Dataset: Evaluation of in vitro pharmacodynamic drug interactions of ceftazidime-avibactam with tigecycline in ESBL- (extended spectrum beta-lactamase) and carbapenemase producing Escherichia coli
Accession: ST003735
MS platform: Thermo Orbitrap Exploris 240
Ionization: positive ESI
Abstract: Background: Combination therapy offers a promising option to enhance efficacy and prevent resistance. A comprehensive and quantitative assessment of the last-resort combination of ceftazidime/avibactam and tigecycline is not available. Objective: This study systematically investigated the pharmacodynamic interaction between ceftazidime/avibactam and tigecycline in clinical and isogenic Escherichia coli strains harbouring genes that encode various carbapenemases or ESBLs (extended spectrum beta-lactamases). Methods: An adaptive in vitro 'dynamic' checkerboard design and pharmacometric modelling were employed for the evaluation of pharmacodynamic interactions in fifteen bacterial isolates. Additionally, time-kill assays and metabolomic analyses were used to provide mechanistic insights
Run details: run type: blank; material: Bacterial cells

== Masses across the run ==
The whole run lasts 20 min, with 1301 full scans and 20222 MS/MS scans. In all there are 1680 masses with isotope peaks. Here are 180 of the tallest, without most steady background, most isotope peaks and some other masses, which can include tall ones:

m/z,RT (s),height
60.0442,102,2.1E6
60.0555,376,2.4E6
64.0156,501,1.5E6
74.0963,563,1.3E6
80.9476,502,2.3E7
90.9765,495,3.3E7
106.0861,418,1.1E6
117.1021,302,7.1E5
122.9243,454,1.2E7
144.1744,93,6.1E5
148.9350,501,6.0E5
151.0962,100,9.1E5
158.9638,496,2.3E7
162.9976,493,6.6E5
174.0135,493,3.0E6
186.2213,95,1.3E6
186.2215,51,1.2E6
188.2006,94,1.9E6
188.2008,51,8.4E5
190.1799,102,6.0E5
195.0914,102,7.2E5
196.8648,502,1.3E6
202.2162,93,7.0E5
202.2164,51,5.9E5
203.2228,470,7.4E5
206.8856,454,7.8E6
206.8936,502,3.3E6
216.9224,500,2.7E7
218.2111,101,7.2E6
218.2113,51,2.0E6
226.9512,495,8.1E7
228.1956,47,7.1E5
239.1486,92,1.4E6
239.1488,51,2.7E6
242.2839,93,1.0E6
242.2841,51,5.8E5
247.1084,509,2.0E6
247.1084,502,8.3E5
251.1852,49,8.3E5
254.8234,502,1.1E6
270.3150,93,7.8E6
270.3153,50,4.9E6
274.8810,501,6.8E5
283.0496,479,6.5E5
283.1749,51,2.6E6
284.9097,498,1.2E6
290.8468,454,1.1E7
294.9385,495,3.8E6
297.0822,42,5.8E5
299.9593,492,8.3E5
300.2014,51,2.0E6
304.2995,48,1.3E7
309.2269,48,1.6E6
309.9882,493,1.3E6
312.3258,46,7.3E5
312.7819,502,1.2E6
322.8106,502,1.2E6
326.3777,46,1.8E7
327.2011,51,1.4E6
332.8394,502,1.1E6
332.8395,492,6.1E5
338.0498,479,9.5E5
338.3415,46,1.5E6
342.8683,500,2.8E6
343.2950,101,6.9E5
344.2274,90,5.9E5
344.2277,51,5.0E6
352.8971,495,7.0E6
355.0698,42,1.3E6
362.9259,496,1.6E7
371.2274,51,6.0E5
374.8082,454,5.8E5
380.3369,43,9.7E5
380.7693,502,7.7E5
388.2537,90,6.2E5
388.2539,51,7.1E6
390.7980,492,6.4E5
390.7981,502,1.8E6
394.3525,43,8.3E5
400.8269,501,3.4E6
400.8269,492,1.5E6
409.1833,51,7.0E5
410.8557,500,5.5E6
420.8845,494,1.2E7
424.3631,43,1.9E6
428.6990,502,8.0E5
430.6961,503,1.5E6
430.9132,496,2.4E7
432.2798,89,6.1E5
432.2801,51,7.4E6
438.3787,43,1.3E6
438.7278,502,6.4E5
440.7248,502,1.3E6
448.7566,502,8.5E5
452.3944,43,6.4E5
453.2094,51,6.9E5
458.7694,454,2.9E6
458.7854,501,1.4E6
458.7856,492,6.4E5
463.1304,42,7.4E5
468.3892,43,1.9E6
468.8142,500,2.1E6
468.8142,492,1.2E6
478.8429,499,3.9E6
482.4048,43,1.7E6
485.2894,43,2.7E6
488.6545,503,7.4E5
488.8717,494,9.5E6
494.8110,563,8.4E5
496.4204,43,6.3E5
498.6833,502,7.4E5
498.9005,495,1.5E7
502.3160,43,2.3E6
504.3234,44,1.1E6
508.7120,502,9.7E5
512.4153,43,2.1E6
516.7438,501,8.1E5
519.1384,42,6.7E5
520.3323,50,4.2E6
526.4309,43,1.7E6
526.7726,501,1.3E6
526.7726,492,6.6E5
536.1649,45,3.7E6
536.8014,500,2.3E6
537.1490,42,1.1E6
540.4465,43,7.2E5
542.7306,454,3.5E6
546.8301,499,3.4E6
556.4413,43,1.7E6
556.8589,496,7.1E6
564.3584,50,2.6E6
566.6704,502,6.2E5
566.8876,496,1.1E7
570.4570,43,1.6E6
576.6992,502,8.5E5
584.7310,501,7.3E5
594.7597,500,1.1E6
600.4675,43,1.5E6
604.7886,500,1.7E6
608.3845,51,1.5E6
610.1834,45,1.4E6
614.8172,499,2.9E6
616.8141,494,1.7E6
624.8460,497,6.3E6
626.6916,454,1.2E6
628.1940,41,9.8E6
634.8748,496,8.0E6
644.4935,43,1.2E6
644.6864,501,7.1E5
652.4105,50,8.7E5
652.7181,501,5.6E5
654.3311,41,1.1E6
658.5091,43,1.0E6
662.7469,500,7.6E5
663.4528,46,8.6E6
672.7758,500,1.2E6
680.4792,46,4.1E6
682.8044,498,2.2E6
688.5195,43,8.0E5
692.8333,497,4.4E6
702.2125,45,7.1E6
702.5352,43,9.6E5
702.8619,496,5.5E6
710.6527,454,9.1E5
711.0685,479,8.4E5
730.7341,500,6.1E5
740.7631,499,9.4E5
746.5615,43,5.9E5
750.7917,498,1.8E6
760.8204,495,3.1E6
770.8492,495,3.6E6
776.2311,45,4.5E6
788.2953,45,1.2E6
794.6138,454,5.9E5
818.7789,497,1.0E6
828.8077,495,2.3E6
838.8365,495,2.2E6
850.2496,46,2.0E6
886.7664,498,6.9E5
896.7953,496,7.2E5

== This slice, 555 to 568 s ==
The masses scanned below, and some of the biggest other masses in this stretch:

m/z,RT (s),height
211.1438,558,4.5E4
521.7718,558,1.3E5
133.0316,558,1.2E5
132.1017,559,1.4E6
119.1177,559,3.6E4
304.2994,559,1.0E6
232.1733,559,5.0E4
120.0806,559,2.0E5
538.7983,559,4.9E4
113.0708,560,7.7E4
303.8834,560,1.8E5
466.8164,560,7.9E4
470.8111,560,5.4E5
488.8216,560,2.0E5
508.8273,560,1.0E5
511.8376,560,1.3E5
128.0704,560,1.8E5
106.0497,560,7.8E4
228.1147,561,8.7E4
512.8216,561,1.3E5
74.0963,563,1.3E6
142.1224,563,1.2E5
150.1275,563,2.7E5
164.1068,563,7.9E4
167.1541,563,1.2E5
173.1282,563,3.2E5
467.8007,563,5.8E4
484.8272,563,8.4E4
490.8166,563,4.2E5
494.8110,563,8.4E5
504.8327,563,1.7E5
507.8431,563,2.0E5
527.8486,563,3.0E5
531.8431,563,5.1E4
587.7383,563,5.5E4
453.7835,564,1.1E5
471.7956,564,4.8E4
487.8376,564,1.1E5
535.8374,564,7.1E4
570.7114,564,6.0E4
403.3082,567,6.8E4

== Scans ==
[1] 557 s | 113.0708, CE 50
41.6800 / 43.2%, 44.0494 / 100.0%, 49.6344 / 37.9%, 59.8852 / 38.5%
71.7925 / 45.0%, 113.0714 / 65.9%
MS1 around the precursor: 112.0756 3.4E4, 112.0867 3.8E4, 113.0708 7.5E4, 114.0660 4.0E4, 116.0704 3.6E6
Tentative composition C5H9N2O+. A better scan would help confirm this.

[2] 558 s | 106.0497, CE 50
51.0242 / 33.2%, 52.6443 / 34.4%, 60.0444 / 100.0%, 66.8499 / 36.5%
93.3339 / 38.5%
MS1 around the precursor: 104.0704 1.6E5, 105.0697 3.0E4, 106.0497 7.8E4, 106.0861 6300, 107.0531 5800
Tentative composition C4H10NS+. What was isolated is the M+2 isotope of that ion.

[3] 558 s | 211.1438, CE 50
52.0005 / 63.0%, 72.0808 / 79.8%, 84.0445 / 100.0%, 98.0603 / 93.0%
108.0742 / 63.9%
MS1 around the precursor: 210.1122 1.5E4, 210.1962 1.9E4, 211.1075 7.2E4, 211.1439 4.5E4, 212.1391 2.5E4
The ion is C11H19N2O2+.
Peak assignments: 72.0808 C4H10N+ (loss of C7H9NO2) | 84.0445 C4H6NO+ (loss of C7H13NO) | 98.0603 C5H8NO+ (loss of C6H11NO)

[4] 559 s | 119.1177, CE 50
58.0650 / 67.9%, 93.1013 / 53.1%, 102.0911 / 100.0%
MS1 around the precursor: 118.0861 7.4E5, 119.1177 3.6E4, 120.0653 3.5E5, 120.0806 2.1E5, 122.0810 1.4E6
Ion C5H15N2O+, likely [M+H]+ of C5H14N2O; structure open. The spectrum may be mixed.
Peak assignments: 58.0650 C3H8N+ (loss of C2H7NO) | 102.0911 C5H12NO+ (loss of NH3)
Candidates for C5H14N2O [M+H]+, with the chance of each: 3-[aminomethyl(methyl)amino]propan-1-ol, CN(CN)CCCO: 9% | 2-[1-aminoethyl(methyl)amino]ethanol, CC(N)N(C)CCO: 7% | 1-(1-aminoethylamino)propan-2-ol, CC(O)CNC(C)N: 5% | 1-(2-aminoethylamino)propan-2-ol, CC(O)CNCCN: 4% | something else: 75%

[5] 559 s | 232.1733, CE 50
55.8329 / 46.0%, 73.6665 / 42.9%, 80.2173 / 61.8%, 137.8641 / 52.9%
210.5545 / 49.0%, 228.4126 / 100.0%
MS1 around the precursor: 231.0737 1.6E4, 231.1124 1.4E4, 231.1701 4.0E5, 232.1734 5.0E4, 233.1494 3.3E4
Tentative composition C11H23N2O3+. What was isolated is the M+1 isotope of that ion.

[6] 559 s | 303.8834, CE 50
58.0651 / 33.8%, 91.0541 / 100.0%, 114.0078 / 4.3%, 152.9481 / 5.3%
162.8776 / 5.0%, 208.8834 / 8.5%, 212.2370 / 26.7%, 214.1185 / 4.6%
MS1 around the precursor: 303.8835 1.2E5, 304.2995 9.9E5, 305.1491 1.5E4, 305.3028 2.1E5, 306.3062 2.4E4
Unknown. The spectrum may be mixed.

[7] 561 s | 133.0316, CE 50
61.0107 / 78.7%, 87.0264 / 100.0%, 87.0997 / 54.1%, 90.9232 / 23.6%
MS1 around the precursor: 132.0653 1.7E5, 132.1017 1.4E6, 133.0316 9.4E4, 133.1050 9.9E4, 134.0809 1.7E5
The ion is C5H9O2S+.
Peak assignments: 61.0107 C2H5S+ (loss of C3H4O2) | 87.0264 C4H7S+ (loss of CH2O2)

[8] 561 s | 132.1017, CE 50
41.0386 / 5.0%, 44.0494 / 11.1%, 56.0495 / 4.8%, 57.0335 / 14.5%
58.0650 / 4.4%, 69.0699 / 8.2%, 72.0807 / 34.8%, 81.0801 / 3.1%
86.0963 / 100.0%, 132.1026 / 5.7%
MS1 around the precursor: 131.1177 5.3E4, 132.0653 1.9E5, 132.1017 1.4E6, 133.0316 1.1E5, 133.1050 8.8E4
[M+H]+ of C6H13NO2; probably Leucine, CC(C)CC(N)C(=O)O or a near isomer. Likely class: Carboxylic acids and derivatives.
Peak assignments: 41.0386 C3H5+ (loss of C3H9NO2) | 44.0494 C2H6N+ (loss of C4H8O2) | 56.0495 C3H6N+ (loss of C3H8O2) | 57.0335 C3H5O+ (loss of C3H9NO) | 58.0650 C3H8N+ (loss of C3H6O2) | 69.0699 C5H9+ (loss of CH5NO2) | 72.0807 C4H10N+ (loss of C2H4O2) | 86.0963 C5H12N+ (loss of CH2O2) | 132.1026 C6H14NO2+ precursor

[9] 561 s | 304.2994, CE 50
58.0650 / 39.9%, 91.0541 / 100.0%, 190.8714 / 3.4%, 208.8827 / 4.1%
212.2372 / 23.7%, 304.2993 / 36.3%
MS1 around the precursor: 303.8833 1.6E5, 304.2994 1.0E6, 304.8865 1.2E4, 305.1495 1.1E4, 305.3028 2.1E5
The ion is C21H38N+. Likely class: Benzene and substituted derivatives.
Peak assignments: 58.0650 C3H8N+ | 91.0541 C7H7+ | 212.2372 C14H30N+ (loss of C7H8) | 304.2993 C21H38N+ precursor

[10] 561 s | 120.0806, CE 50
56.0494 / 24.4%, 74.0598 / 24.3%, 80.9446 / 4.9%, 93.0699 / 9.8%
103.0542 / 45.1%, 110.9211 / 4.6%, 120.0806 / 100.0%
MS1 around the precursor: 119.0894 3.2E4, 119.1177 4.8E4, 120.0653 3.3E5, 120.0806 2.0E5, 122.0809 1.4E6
The ion is C8H10N+. May be an in-source fragment.
Peak assignments: 56.0494 C3H6N+ (loss of C5H4) | 93.0699 C7H9+ (loss of HCN) | 103.0542 C8H7+ (loss of NH3) | 120.0806 C8H10N+ precursor

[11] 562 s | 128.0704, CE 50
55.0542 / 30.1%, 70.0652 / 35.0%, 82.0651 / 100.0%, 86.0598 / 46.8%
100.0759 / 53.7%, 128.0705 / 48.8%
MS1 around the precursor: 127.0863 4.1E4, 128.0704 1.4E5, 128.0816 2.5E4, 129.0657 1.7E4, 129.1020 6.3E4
Ion C6H10NO2+, likely [M+H]+ of C6H9NO2; structure open.
Peak assignments: 55.0542 C4H7+ (loss of C2H3NO2) | 70.0652 C4H8N+ (loss of C2H2O2) | 82.0651 C5H8N+ (loss of CH2O2) | 86.0598 C4H8NO+ (loss of C2H2O) | 100.0759 C5H10NO+ (loss of CO) | 128.0705 C6H10NO2+ precursor

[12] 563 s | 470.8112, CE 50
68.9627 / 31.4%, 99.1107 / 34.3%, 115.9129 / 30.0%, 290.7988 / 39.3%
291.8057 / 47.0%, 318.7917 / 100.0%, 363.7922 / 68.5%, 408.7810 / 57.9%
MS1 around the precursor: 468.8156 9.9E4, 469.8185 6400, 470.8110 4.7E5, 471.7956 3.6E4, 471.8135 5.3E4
Reads as inorganic or metal-containing ion.

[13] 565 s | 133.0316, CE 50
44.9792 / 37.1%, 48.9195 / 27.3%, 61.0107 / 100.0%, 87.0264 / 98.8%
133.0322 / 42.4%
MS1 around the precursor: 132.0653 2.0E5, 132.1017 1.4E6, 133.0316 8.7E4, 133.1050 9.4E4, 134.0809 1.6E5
The ion is C5H9O2S+.
Peak assignments: 44.9792 CHS+ (loss of C4H8O2) | 61.0107 C2H5S+ (loss of C3H4O2) | 87.0264 C4H7S+ (loss of CH2O2) | 133.0322 C5H9O2S+ precursor

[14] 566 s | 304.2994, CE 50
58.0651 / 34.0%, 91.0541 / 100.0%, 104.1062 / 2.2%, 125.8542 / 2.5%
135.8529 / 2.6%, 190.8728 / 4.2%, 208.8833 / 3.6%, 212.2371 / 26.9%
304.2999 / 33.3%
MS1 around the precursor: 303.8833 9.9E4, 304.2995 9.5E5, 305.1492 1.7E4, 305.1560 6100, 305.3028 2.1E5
The ion is C21H38N+. Likely class: Benzene and substituted derivatives.
Peak assignments: 58.0651 C3H8N+ | 91.0541 C7H7+ | 212.2371 C14H30N+ (loss of C7H8) | 304.2999 C21H38N+ precursor

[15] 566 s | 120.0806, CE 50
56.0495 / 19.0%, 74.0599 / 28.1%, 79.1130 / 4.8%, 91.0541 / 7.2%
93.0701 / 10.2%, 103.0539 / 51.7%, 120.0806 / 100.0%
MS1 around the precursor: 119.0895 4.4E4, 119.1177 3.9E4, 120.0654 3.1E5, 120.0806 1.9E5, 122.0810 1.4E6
The ion is C8H10N+. May be an in-source fragment.
Peak assignments: 56.0495 C3H6N+ (loss of C5H4) | 91.0541 C7H7+ (loss of CH3N) | 93.0701 C7H9+ (loss of HCN) | 103.0539 C8H7+ (loss of NH3) | 120.0806 C8H10N+ precursor

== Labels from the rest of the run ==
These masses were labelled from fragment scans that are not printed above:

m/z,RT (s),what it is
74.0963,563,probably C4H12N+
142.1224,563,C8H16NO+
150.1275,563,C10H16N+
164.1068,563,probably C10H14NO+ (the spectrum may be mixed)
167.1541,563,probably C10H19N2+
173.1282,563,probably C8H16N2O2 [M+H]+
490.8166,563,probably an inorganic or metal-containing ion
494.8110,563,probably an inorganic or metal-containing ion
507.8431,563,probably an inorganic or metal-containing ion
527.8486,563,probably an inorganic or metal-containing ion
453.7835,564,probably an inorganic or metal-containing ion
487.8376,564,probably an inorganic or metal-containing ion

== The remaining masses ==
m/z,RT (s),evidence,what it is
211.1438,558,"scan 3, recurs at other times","C11H19N2O2+ (perhaps background, or a peak's tail)"
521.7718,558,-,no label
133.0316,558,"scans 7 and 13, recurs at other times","C5H9O2S+ (perhaps background, or a peak's tail)"
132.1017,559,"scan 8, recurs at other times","likely Leucine or an isomer, C6H13NO2 [M+H]+ (perhaps background, or a peak's tail)"
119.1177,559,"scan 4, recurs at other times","probably C5H14N2O [M+H]+ (the spectrum may be mixed) (perhaps background, or a peak's tail)"
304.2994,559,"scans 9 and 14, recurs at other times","C21H38N+ (perhaps background, or a peak's tail)"
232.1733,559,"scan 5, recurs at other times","perhaps an isotope peak of C11H23N2O3+ (perhaps background, or a peak's tail)"
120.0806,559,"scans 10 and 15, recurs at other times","C8H10N+ (perhaps background, or a peak's tail)"
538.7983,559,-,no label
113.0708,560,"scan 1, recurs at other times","tentatively C5H9N2O+ (perhaps background, or a peak's tail)"
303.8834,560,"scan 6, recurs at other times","no label (perhaps background, or a peak's tail)"
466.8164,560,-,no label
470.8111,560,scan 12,probably an inorganic or metal-containing ion
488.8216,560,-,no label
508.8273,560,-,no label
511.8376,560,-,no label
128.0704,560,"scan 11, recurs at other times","probably C6H9NO2 [M+H]+ (perhaps background, or a peak's tail)"
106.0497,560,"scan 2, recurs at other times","perhaps an isotope peak of C4H10NS+ (perhaps background, or a peak's tail)"
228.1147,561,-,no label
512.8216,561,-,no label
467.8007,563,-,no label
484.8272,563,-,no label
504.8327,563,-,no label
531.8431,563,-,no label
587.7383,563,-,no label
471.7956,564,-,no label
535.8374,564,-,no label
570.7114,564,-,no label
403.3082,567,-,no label